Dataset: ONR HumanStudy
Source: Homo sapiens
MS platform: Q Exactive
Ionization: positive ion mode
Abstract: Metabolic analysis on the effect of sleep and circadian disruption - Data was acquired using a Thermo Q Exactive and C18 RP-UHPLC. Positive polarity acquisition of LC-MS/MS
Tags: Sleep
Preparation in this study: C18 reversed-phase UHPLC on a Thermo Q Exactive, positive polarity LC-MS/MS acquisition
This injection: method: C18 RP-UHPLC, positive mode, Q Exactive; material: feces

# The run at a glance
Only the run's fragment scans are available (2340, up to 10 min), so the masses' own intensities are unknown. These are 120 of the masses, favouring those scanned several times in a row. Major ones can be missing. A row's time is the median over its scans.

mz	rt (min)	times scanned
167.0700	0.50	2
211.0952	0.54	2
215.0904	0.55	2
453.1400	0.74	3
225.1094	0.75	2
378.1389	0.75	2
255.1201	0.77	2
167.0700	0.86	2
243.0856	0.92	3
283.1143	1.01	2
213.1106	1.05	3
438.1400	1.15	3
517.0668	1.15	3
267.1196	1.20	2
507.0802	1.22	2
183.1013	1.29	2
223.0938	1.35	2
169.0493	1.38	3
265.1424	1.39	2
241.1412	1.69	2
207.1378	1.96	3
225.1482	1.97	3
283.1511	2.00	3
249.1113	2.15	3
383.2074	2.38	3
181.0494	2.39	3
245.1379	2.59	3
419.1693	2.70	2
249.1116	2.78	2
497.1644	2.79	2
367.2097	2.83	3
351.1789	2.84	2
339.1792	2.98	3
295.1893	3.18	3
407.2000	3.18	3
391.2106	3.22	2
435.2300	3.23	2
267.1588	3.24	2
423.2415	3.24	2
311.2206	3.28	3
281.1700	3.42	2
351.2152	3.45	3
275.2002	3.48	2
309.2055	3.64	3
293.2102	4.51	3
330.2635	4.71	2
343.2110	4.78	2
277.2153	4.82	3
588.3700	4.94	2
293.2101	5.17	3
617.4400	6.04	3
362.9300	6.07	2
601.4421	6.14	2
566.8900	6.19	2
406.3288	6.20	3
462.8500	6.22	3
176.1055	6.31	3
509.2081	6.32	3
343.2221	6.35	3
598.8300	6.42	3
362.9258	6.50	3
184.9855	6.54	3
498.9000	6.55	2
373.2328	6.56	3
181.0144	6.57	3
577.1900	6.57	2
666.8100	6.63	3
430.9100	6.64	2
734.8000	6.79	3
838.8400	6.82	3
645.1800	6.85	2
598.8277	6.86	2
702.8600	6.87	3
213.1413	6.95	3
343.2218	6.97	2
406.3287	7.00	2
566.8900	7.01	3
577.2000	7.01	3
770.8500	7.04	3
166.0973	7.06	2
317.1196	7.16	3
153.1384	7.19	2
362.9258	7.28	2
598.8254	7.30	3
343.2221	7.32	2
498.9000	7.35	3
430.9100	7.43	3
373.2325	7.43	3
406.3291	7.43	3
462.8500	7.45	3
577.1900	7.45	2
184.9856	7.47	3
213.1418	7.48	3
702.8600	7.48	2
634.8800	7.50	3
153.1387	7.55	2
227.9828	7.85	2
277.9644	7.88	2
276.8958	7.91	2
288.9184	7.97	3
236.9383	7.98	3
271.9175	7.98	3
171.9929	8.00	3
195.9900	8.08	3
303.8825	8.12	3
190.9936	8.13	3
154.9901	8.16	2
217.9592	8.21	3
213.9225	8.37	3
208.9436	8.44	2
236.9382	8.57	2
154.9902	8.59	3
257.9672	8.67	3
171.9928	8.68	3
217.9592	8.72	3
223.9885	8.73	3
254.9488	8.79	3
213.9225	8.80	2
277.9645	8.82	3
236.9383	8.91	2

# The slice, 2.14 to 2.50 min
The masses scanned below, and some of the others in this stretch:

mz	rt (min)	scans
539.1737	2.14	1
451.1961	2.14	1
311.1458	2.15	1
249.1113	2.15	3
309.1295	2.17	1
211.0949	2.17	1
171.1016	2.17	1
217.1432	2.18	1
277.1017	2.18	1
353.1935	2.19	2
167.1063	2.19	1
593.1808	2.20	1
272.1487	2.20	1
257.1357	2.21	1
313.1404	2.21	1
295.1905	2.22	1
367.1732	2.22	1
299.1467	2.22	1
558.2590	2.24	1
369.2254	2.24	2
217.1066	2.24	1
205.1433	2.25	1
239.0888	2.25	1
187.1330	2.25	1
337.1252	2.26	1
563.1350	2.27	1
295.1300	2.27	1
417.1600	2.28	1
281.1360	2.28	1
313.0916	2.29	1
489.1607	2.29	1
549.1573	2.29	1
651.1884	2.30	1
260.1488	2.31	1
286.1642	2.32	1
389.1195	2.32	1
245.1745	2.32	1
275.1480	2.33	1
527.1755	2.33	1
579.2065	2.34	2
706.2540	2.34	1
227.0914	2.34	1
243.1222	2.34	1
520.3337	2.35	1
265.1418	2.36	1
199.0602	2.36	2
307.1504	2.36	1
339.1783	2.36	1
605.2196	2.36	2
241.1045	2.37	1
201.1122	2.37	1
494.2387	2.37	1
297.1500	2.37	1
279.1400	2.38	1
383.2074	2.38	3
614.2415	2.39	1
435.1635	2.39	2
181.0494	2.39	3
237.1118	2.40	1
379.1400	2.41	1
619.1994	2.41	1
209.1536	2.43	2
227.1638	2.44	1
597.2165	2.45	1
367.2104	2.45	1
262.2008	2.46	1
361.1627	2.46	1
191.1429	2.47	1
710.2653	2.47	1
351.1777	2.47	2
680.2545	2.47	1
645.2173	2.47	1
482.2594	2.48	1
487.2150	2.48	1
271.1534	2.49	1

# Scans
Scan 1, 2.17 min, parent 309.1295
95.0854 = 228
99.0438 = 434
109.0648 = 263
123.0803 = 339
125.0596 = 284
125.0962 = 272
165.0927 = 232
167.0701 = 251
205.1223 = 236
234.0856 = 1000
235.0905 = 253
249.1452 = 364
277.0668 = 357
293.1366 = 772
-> Fragments with one fitting formula: 95.0854 C7H11+. No formula scored well. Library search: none.

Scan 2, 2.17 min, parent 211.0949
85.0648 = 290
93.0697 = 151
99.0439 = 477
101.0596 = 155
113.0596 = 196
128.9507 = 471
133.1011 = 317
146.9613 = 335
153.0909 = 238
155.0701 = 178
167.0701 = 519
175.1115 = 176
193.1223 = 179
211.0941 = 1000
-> Fragments with one fitting formula: 133.1011 C10H13+, 93.0697 C7H9+. No formula scored well. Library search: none.

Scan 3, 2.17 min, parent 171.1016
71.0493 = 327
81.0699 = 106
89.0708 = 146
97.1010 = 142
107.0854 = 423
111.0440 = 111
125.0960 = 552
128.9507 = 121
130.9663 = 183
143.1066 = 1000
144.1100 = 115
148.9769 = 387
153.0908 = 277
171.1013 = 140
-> Likely formula C9H14O3 ([M+H]+, ion C9H15O3+). (p = 0.89).
Assigned peaks:
- 171.1013: precursor
- 153.0908: C9H13O2+ loss of H2O
- 143.1066: C8H15O2+ loss of CO
- 111.0440: C6H7O2+ loss of C3H8O
- 107.0854: C8H11+ loss of CH2O2 + H2O
- 97.1010: C7H13+ loss of C2H2O3
- 81.0699: C6H9+ loss of C3H6O3
- 71.0493: C4H7O+ loss of C5H8O2

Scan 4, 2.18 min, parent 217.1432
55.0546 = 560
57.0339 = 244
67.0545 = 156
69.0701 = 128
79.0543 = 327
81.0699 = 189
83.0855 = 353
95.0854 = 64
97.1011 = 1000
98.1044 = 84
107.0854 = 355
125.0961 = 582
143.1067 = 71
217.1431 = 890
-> A weak lead: MG 8:0;O, C11H22O5, [M+H-H2O]+. (p = 0.77).
Assigned peaks:
- 217.1431: precursor
- 143.1067: C8H15O2+ loss of C3H6O2
- 107.0854: C8H11+
- 97.1011: C7H13+ loss of C4H8O4
- 95.0854: C7H11+ loss of C4H10O4
- 83.0855: C6H11+ loss of C5H10O4
- 81.0699: C6H9+ loss of C5H12O4
- 79.0543: C6H7+
- 69.0701: C5H9+ loss of C6H12O4
- 67.0545: C5H7+ loss of C6H14O4
- 57.0339: C3H5O+ loss of C8H16O3
- 55.0546: C4H7+ loss of C7H14O4

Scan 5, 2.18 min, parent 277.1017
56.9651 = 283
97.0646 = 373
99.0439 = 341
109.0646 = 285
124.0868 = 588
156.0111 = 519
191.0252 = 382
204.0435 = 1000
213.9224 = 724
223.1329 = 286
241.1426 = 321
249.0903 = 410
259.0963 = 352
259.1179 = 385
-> No formula scored well. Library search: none.

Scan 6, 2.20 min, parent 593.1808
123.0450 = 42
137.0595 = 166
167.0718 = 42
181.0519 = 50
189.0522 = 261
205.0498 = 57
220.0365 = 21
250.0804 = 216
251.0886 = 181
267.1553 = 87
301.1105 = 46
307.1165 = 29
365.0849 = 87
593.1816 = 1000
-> Likely formula C26H34O14 ([M+Na]+, ion C26H34NaO14+). (p = 0.90).
Assigned peaks:
- 593.1816: precursor
- 301.1105: C10H21O10+
- 267.1553: C13H24NaO4+
- 251.0886: C11H16NaO5+
- 205.0498: C11H9O4+
- 189.0522: C9H10NaO3+
- 137.0595: C8H9O2+
- 123.0450: C7H7O2+

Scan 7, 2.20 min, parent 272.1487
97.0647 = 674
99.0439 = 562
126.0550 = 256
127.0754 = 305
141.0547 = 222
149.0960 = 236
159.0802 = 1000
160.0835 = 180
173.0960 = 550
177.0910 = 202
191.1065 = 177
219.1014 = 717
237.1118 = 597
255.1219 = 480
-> Tentative composition C13H22NO5+. (p = 0.78).
Assigned peaks:
- 255.1219: C13H19O5+ loss of NH3
- 237.1118: C13H17O4+ loss of H2O + NH3
- 219.1014: C13H15O3+ loss of 2 H2O + NH3
- 191.1065: C12H15O2+
- 177.0910: C11H13O2+
- 173.0960: C12H13O+
- 159.0802: C11H11O+
- 141.0547: C7H9O3+ loss of C6H13NO2
- 127.0754: C7H11O2+ loss of C6H11NO3
- 99.0439: C5H7O2+ loss of C8H15NO3
- 97.0647: C6H9O+ loss of C7H13NO4

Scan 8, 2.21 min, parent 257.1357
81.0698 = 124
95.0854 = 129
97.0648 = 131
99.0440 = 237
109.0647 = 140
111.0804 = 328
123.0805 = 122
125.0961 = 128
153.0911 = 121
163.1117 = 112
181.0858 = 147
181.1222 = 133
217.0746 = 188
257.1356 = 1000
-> Likely formula C11H22O5 ([M+Na]+, ion C11H22NaO5+). This ion alone may not settle the call. (p = 0.87).
Assigned peaks:
- 257.1356: precursor
- 181.1222: C11H17O2+
- 163.1117: C11H15O+
- 153.0911: C9H13O2+
- 111.0804: C7H11O+
- 109.0647: C7H9O+
- 99.0440: C5H7O2+
- 97.0648: C6H9O+
- 95.0854: C7H11+
- 81.0698: C6H9+

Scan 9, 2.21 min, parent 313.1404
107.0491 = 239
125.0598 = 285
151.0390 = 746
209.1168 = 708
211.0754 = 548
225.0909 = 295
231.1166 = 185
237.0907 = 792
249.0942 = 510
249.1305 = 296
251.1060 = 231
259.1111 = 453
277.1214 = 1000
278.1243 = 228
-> Likely formula C19H20O4 ([M+H]+, ion C19H21O4+). (p = 0.74).
Assigned peaks:
- 277.1214: C19H17O2+ loss of 2 H2O
- 259.1111: C19H15O+ loss of 3 H2O
- 251.1060: C17H15O2+ loss of C2H6O2
- 237.0907: C16H13O2+ loss of C3H8O2
- 231.1166: C18H15+
- 225.0909: C15H13O2+ loss of C4H8O2
- 211.0754: C14H11O2+ loss of C5H10O2
- 209.1168: C12H17O3+ loss of C7H4O
- 151.0390: C8H7O3+ loss of C11H14O
- 125.0598: C7H9O2+ loss of C12H12O2
- 107.0491: C7H7O+

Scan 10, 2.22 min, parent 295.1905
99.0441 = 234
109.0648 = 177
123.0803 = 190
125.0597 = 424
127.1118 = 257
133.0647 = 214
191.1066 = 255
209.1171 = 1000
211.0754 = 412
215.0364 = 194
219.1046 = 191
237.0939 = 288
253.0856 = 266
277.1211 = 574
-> Tentative composition C17H27O4+. (p = 0.81).
Assigned peaks:
- 209.1171: C12H17O3+ loss of C5H10O
- 191.1066: C12H15O2+ loss of C5H12O2
- 133.0647: C9H9O+ loss of C8H18O3
- 127.1118: C8H15O+ loss of C9H12O3
- 125.0597: C7H9O2+ loss of C10H18O2
- 109.0648: C7H9O+ loss of C10H18O3
- 99.0441: C5H7O2+ loss of C12H20O2

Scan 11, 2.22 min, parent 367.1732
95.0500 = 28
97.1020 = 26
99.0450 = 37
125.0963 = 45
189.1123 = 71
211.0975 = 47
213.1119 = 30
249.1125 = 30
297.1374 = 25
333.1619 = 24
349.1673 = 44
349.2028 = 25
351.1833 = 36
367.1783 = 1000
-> Fragments with one fitting formula: 99.0450 C5H7O2+, 97.1020 C7H13+, 95.0500 C6H7O+. No formula scored well. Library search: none.

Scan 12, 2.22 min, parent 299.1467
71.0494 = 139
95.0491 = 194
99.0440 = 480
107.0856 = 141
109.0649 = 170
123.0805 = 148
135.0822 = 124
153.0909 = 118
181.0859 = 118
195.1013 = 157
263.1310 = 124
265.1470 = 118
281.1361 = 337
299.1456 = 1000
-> Losses from the precursor: H2O to 281.1361, C6H10O4 to 153.0909. Tentative formulas, best first: C15H23O6+, score 0.82. Top candidate: [M+H]+ of C15H22O6. Assuming C15H23O6+: assigned product ions: 281.1361 C15H21O5+, 195.1013 C11H15O3+, 181.0859 C10H13O3+, 153.0909 C9H13O2+, 109.0649 C7H9O+, 107.0856 C8H11+, 99.0440 C5H7O2+, 95.0491 C6H7O+, 71.0494 C4H7O+. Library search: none.

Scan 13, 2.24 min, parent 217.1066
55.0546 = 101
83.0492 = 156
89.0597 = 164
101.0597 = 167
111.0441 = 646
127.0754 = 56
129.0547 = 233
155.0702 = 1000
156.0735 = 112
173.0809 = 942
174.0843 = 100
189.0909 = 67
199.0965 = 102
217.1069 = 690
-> [M+H]+ of C10H16O5; best candidate, uncertain: Lactone G (AA-DEG), O=C1CCCCC(=O)OCCOCCO1. (p = 0.62).
Ranked candidates for C10H16O5 [M+H]+:
- Lactone G (AA-DEG), O=C1CCCCC(=O)OCCOCCO1: 0.62
- not listed: 0.38
Assigned peaks:
- 217.1069: precursor
- 199.0965: C10H15O4+ loss of H2O
- 173.0809: C8H13O4+ loss of C2H4O
- 155.0702: C8H11O3+ loss of C2H6O2
- 129.0547: C6H9O3+ loss of C4H8O2
- 127.0754: C7H11O2+ loss of C3H6O3
- 111.0441: C6H7O2+ loss of C4H10O3
- 101.0597: C5H9O2+ loss of C5H8O3
- 89.0597: C4H9O2+ loss of C6H8O3
- 83.0492: C5H7O+ loss of C5H10O4
- 55.0546: C4H7+ loss of C6H10O5

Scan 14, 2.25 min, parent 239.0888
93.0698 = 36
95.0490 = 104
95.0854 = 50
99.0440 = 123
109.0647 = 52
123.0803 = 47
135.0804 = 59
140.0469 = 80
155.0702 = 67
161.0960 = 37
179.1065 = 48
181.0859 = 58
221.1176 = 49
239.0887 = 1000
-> Appears at about the same time as scan 13, and the two masses fit one molecule, C10H16O5, as [M+H]+ there and [M+Na]+ here. That would make the ion C10H16NaO5+.
Assigned peaks:
- 239.0887: precursor
- 181.0859: C10H13O3+
- 155.0702: C8H11O3+ loss of C2H5NaO2
- 109.0647: C7H9O+ loss of C3H7NaO4
- 99.0440: C5H7O2+ loss of C5H9NaO3
- 95.0854: C7H11+ loss of C3H5NaO5
- 95.0490: C6H7O+ loss of C4H9NaO4
- 93.0698: C7H9+ loss of C3H7NaO5

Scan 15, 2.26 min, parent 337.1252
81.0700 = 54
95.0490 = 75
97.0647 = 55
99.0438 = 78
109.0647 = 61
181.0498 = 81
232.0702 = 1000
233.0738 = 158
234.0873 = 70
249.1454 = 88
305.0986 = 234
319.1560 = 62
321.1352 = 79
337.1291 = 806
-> Losses from the precursor: CH4O to 305.0986. Fragments with one fitting formula: 81.0700 C6H9+. No formula scored well. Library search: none.

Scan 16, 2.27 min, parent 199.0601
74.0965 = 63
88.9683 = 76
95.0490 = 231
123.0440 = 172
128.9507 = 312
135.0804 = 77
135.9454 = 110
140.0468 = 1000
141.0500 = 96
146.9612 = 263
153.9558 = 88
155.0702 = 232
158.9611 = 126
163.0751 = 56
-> [M+H]+ of C9H10O5; a weak lead is Syringic acid, COc1cc(C(=O)O)cc(OC)c1O or something close to it. (p = 0.52).
Ranked candidates for C9H10O5 [M+H]+:
- Syringic acid, COc1cc(C(=O)O)cc(OC)c1O: 0.13
- 3-Hydroxy-4,5-dimethoxybenzoic acid, COc1cc(C(=O)O)cc(O)c1OC: 0.12
- not listed: 0.75
Assigned peaks:
- 155.0702: C8H11O3+ loss of CO2
- 123.0440: C7H7O2+ loss of C2H4O3
- 95.0490: C6H7O+ loss of C3H4O4

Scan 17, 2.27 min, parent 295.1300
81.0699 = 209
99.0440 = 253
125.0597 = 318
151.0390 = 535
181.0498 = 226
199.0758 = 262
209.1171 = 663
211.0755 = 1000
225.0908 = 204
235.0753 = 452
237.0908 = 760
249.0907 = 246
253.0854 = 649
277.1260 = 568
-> Comes out with scan 9, and together they fit one molecule, C19H20O4, as [M+H]+ there and [M+H-H2O]+ here. So this ion is probably C19H19O3+.
Ranked candidates for C19H18O3 [M+H]+:
- O=C1C=CCCc2ccc(O)c(c2)-c2cc(ccc2O)CC1: 0.11
- O=C1C=CCCCc2ccc(O)c(c2)-c2cc(ccc2O)C1: 0.06
- O=C1C=CCc2ccc(O)c(c2)-c2cc(ccc2O)CCC1: 0.03
- not listed: 0.80
Assigned peaks:
- 253.0854: C16H13O3+ loss of C3H6
- 249.0907: C17H13O2+ loss of C2H6O
- 237.0908: C16H13O2+ loss of C3H6O
- 235.0753: C16H11O2+ loss of C3H8O
- 225.0908: C15H13O2+ loss of C4H6O
- 211.0755: C14H11O2+ loss of C5H8O
- 199.0758: C13H11O2+ loss of C6H8O
- 151.0390: C8H7O3+ loss of C11H12
- 125.0597: C7H9O2+ loss of C12H10O
- 99.0440: C5H7O2+ loss of C14H12O
- 81.0699: C6H9+

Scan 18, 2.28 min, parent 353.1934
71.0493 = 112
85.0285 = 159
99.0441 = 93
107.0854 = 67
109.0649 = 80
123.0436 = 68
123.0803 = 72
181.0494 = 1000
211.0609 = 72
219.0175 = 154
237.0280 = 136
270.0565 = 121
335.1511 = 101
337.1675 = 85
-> Fragments with one fitting formula: 107.0854 C8H11+, 85.0285 C4H5O2+. No formula scored well. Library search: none.

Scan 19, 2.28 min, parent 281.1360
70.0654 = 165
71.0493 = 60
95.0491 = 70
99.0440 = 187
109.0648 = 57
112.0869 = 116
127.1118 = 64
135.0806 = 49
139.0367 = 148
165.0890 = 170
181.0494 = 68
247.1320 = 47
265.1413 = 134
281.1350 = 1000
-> Fragments with one fitting formula: 70.0654 C4H8N+. No formula scored well. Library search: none.

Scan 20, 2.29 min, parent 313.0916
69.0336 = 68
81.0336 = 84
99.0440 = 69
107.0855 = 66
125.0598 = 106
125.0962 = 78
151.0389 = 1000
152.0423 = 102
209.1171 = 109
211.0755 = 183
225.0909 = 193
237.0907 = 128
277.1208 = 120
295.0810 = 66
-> Tentative composition C14H17O8+. (p = 0.88).
Assigned peaks:
- 295.0810: C14H15O7+ loss of H2O
- 151.0389: C8H7O3+ loss of C6H10O5
- 125.0598: C7H9O2+ loss of C7H8O6
- 107.0855: C8H11+
- 99.0440: C5H7O2+
- 81.0336: C5H5O+
- 69.0336: C4H5O+

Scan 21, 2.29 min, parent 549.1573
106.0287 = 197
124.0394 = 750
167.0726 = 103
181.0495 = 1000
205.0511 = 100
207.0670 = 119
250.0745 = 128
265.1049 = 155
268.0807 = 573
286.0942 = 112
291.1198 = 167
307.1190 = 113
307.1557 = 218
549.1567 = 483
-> Likely formula C24H30O13 ([M+Na]+, ion C24H30NaO13+). This ion alone may not settle the call. (p = 0.72).
Assigned peaks:
- 549.1567: precursor
- 307.1557: C17H23O5+
- 307.1190: C16H19O6+
- 291.1198: C14H20NaO5+
- 207.0670: C11H11O4+
- 205.0511: C11H9O4+
- 181.0495: C9H9O4+

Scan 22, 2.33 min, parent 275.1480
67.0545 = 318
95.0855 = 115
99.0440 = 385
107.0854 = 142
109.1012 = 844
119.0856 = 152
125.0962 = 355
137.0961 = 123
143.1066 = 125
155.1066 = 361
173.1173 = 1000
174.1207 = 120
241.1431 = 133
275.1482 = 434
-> Tentative composition C13H23O6+. (p = 0.88).
Assigned peaks:
- 275.1482: precursor
- 173.1173: C9H17O3+ loss of C4H6O3
- 155.1066: C9H15O2+ loss of C4H8O4
- 143.1066: C8H15O2+ loss of C5H8O4
- 137.0961: C9H13O+ loss of C4H10O5
- 119.0856: C9H11+
- 109.1012: C8H13+ loss of C5H10O6
- 107.0854: C8H11+ loss of C5H12O6
- 99.0440: C5H7O2+ loss of C8H16O4
- 95.0855: C7H11+ loss of C6H12O6
- 67.0545: C5H7+

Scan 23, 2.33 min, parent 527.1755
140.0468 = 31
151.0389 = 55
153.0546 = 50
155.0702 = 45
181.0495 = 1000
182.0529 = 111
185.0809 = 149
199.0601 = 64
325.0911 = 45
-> Elutes with scan 21, and the two masses fit one molecule, C24H30O13, as [M+Na]+ there and [M+H]+ here. [M+H]+ of C24H30O13; a weak lead is COc1cc(C(=O)OCC2OC(Oc3cc(OC)c(OC)c(OC)c3)C(O)C(O)C2O)cc(OC)c1O or something close to it. (p = 0.53). Class: Tannins.
Ranked candidates for C24H30O13 [M+H]+:
- COc1cc(C(=O)OCC2OC(Oc3cc(OC)c(OC)c(OC)c3)C(O)C(O)C2O)cc(OC)c1O: 0.12
- COc1cc(OC)c(OC2OC(COC(=O)c3cc(OC)c(O)c(OC)c3)C(O)C(O)C2O)c(OC)c1 (in silico): 0.04
- not listed: 0.84
Assigned peaks:
- 325.0911: C15H17O8+
- 199.0601: C9H11O5+
- 185.0809: C9H13O4+
- 181.0495: C9H9O4+
- 155.0702: C8H11O3+
- 153.0546: C8H9O3+
- 151.0389: C8H7O3+

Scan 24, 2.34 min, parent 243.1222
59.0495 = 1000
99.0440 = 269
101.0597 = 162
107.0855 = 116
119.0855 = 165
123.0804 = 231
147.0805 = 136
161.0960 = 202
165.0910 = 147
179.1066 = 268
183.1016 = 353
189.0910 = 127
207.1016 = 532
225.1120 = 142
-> Likely formula C12H18O5 ([M+H]+, ion C12H19O5+). (p = 0.84).
Assigned peaks:
- 225.1120: C12H17O4+ loss of H2O
- 207.1016: C12H15O3+ loss of 2 H2O
- 189.0910: C12H13O2+ loss of 3 H2O
- 183.1016: C10H15O3+ loss of C2H4O2
- 179.1066: C11H15O2+ loss of CH2O2 + H2O
- 165.0910: C10H13O2+ loss of C2H6O3
- 161.0960: C11H13O+
- 147.0805: C10H11O+
- 119.0855: C9H11+ loss of C3H8O5
- 107.0855: C8H11+ loss of C4H8O5
- 101.0597: C5H9O2+ loss of C7H10O3
- 99.0440: C5H7O2+ loss of C7H12O3
- 59.0495: C3H7O+ loss of C9H12O4

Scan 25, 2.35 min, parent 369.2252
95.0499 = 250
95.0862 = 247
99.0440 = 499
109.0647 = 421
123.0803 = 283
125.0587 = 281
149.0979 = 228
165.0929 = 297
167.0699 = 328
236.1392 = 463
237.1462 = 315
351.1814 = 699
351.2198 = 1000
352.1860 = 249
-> Fragments with one fitting formula: 95.0862 C7H11+, 95.0499 C6H7O+. No formula scored well. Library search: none.

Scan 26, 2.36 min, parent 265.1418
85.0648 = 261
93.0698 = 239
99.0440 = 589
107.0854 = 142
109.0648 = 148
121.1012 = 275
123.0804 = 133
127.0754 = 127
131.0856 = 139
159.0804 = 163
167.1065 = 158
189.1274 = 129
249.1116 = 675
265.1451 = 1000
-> Tentative formulas, best first: C15H21O4+, score 0.84. Assuming C15H21O4+: fragments: 249.1116 C14H17O4+, 189.1274 C13H17O+, 167.1065 C10H15O2+, 159.0804 C11H11O+, 131.0856 C10H11+, 127.0754 C7H11O2+, 109.0648 C7H9O+, 107.0854 C8H11+, 99.0440 C5H7O2+, 93.0698 C7H9+, 85.0648 C5H9O+. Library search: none.

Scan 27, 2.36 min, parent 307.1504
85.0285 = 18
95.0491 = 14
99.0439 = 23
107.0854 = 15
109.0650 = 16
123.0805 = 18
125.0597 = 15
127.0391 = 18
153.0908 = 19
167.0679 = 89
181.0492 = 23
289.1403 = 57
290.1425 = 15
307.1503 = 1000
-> Likely formula C15H24O5 ([M+Na]+, ion C15H24NaO5+). (p = 0.78).
Assigned peaks:
- 307.1503: precursor
- 289.1403: C15H22NaO4+ loss of H2O
- 181.0492: C9H9O4+
- 167.0679: C7H12NaO3+ loss of C8H12O2
- 153.0908: C9H13O2+ loss of C6H11NaO3
- 127.0391: C6H7O3+ loss of C9H17NaO2
- 125.0597: C7H9O2+ loss of C8H15NaO3
- 109.0650: C7H9O+ loss of C8H15NaO4
- 107.0854: C8H11+
- 99.0439: C5H7O2+
- 95.0491: C6H7O+
- 85.0285: C4H5O2+

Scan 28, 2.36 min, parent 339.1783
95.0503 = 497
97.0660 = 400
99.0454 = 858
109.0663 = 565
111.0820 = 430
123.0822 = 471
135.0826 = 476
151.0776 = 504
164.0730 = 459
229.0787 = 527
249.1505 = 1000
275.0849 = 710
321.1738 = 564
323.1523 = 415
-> Fragments with one fitting formula: 99.0454 C5H7O2+, 97.0660 C6H9O+, 95.0503 C6H7O+. No formula scored well. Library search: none.

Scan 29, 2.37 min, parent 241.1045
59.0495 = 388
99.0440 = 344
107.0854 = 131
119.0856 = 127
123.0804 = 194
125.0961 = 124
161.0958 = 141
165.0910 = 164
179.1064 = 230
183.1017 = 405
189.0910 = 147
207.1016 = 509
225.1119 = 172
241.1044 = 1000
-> Tentative composition C10H18NaO5+. (p = 0.63).
Assigned peaks:
- 241.1044: precursor
- 183.1017: C10H15O3+
- 165.0910: C10H13O2+
- 119.0856: C9H11+
- 107.0854: C8H11+
- 99.0440: C5H7O2+ loss of C5H11NaO3
- 59.0495: C3H7O+ loss of C7H11NaO4

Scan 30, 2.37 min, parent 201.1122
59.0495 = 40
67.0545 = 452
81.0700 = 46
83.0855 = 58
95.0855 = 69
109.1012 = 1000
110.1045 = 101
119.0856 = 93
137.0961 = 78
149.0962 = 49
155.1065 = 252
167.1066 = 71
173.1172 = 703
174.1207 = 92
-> [M+H]+ of C10H16O4; best candidate, uncertain: Camphoric acid, CC1(C(=O)O)CCC(C(=O)O)C1(C)C. (p = 0.61).
Ranked candidates for C10H16O4 [M+H]+:
- Camphoric acid, CC1(C(=O)O)CCC(C(=O)O)C1(C)C: 0.61
- not listed: 0.39
Assigned peaks:
- 173.1172: C9H17O3+ loss of CO
- 155.1065: C9H15O2+ loss of CH2O2
- 137.0961: C9H13O+ loss of CH2O2 + H2O
- 119.0856: C9H11+
- 109.1012: C8H13+ loss of C2H4O4
- 95.0855: C7H11+ loss of C3H6O4
- 83.0855: C6H11+ loss of C4H6O4
- 81.0700: C6H9+ loss of C4H8O4
- 67.0545: C5H7+ loss of C5H10O4
- 59.0495: C3H7O+ loss of C7H10O3

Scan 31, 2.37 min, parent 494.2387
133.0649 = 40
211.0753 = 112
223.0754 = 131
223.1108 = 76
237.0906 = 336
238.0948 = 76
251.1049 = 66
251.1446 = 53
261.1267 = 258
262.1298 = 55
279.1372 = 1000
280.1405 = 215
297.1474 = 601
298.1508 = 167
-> The ion is C25H36NO9+. (p = 1.00).
Assigned peaks:
- 297.1474: C19H21O3+ loss of C6H15NO6
- 261.1267: C19H17O+
- 251.1446: C18H19O+
- 251.1049: C17H15O2+
- 237.0906: C16H13O2+
- 223.1108: C16H15O+
- 223.0754: C15H11O2+
- 211.0753: C14H11O2+
- 133.0649: C9H9O+

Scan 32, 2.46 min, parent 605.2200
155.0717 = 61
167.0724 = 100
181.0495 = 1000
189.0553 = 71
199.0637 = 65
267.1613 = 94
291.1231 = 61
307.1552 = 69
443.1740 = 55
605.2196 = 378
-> Likely formula C28H38O13 ([M+Na]+, ion C28H38NaO13+). (p = 0.96).
Ranked candidates for C28H38O13 [M+Na]+:
- Lyoniresinol 9'-glucoside, COc1cc(C2c3c(cc(OC)c(O)c3OC)CC(CO)C2COC2OC(CO)C(O)C(O)C2O)cc(OC)c1O: 0.17
- Tortoside B (Manglieside E), COc1cc(C2OCC(Cc3cc(OC)c(OC4OC(CO)C(O)C(O)C4O)c(OC)c3)C2CO)cc(OC)c1O: 0.13
- 5,5'-Dimethoxylariciresinol 4-O-glucoside, COc1cc(CC2COC(c3cc(OC)c(OC4OC(CO)C(O)C(O)C4O)c(OC)c3)C2CO)cc(OC)c1O: 0.05
- COc1cc(C2CC(CO)C(Cc3cc(OC)c(OC4OC(CO)C(O)C(O)C4O)c(OC)c3)O2)cc(OC)c1O: 0.05
- COc1cc(C2OCC(Cc3ccc(OC)c(OC4OC(CO)C(O)C(O)C4O)c3OC)C2CO)cc(OC)c1O: 0.04
- not listed: 0.56
Assigned peaks:
- 605.2196: precursor
- 307.1552: C17H23O5+
- 291.1231: C16H19O5+
- 267.1613: C15H23O4+
- 189.0553: C11H9O3+
- 181.0495: C9H9O4+

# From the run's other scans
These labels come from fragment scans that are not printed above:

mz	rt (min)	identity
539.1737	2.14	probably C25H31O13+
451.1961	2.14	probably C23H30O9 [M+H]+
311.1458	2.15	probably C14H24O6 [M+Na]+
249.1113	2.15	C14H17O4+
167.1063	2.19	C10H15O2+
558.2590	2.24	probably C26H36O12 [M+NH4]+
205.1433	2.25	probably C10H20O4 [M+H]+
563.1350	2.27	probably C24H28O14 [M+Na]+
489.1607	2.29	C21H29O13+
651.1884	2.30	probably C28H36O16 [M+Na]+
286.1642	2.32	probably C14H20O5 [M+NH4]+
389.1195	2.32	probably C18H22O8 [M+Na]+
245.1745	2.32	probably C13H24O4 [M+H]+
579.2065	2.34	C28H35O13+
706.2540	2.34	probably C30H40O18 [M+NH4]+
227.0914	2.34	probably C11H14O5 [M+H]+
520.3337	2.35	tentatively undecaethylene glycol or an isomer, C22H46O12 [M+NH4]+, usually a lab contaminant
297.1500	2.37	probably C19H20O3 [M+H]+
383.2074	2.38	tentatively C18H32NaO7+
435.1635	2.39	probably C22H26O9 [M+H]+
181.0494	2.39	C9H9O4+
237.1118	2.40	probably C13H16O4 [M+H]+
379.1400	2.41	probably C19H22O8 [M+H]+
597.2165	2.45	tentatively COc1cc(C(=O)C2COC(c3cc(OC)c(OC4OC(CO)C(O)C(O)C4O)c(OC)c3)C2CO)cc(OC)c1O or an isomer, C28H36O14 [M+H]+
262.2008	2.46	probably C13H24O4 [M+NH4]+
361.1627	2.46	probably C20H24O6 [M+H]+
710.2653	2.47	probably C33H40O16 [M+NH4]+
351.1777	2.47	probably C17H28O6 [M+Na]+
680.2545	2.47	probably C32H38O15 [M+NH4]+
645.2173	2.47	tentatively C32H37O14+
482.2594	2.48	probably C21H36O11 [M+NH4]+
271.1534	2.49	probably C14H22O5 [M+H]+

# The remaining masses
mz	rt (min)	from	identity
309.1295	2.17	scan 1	unassigned
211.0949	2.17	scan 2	unassigned
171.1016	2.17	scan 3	probably C9H14O3 [M+H]+
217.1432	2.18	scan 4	tentatively MG 8:0;O, C11H22O5 [M+H-H2O]+
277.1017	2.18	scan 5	unassigned
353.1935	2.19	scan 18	unassigned
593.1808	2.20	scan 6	probably C26H34O14 [M+Na]+
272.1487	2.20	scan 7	tentatively C13H22NO5+
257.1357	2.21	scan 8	probably C11H22O5 [M+Na]+
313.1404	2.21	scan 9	probably C19H20O4 [M+H]+
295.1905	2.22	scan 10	tentatively C17H27O4+
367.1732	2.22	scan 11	unassigned
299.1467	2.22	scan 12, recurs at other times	unassigned (perhaps background, or a peak's tail)
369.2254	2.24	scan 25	unassigned
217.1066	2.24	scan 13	tentatively Lactone G (AA-DEG), C10H16O5 [M+H]+, usually a lab contaminant
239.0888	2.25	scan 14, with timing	probably [M+Na]+ of the molecule that gives 217.1066 (tentatively Lactone G (AA-DEG)), usually a lab contaminant
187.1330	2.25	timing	probably [M+H-H2O]+ of the molecule that gives 205.1433 (C10H20O4)
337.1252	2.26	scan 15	unassigned
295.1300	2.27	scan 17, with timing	probably [M+H-H2O]+ of the molecule that gives 313.1404 (C19H20O4)
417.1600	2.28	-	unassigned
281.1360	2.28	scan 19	unassigned
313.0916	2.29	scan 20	tentatively C14H17O8+
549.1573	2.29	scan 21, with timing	probably [M+Na]+ of the molecule that gives 527.1755 (C24H30O13)
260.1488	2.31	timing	probably [M+NH4]+ of the molecule that gives 243.1222 (C12H18O5)
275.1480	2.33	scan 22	tentatively C13H23O6+
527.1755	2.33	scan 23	tentatively COc1cc(C(=O)OCC2OC(Oc3cc(OC)c(OC)c(OC)c3)C(O)C(O)C2O)cc(OC)c1O or an isomer, C24H30O13 [M+H]+
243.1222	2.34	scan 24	probably C12H18O5 [M+H]+
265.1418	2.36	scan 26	unassigned
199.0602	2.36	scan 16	tentatively Syringic acid or an isomer, C9H10O5 [M+H]+
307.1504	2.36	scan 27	probably C15H24O5 [M+Na]+
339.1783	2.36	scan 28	unassigned
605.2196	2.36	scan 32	probably C28H38O13 [M+Na]+
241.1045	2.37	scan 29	tentatively C10H18NaO5+
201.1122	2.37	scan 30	tentatively Camphoric acid, C10H16O4 [M+H]+
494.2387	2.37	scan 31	C25H36NO9+
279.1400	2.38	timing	probably [M+H-H2O]+ of the molecule that gives 297.1500 (C19H20O3)
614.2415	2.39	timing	probably [M+NH4]+ of the molecule that gives 597.2165 (C28H36O14)
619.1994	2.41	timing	probably [M+Na]+ of the molecule that gives 597.2165 (C28H36O14)
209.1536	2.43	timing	probably [M+H-2H2O]+ of the molecule that gives 262.2008 (C13H24O4)
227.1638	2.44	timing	probably [M+H-H2O]+ of the molecule that gives 262.2008 (C13H24O4)
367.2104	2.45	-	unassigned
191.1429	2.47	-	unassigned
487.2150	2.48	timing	probably [M+Na]+ of the molecule that gives 482.2594 (C21H36O11)

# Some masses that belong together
- At 2.21 min, 2 masses probably come from one molecule, C19H20O4: 313.1404 [M+H]+ and 295.1300 [M+H-H2O]+.
- At 2.24 min, 2 masses probably come from one molecule, tentatively Lactone G (AA-DEG) (C10H16O5), usually a lab contaminant: 217.1066 [M+H]+ and 239.0888 [M+Na]+.
- At 2.25 min, 2 masses probably come from one molecule, C10H20O4: 205.1433 [M+H]+ and 187.1330 [M+H-H2O]+.
- At 2.33 min, 2 masses probably come from one molecule, tentatively COc1cc(C(=O)OCC2OC(Oc3cc(OC)c(OC)c(OC)c3)C(O)C(O)C2O)cc(OC)c1O or an isomer (C24H30O13): 527.1755 [M+H]+ and 549.1573 [M+Na]+.
- At 2.34 min, 2 masses probably come from one molecule, C12H18O5: 243.1222 [M+H]+ and 260.1488 [M+NH4]+.
- At 2.37 min, 2 masses probably come from one molecule, C19H20O3: 297.1500 [M+H]+ and 279.1400 [M+H-H2O]+.
- At 2.45 min, 3 masses probably come from one molecule, tentatively COc1cc(C(=O)C2COC(c3cc(OC)c(OC4OC(CO)C(O)C(O)C4O)c(OC)c3)C2CO)cc(OC)c1O or an isomer (C28H36O14): 597.2165 [M+H]+, 619.1994 [M+Na]+ and 614.2415 [M+NH4]+.
- At 2.46 min, 3 masses probably come from one molecule, C13H24O4: 262.2008 [M+NH4]+, 227.1638 [M+H-H2O]+ and 209.1536 [M+H-2H2O]+.
- At 2.48 min, 2 masses probably come from one molecule, C21H36O11: 482.2594 [M+NH4]+ and 487.2150 [M+Na]+.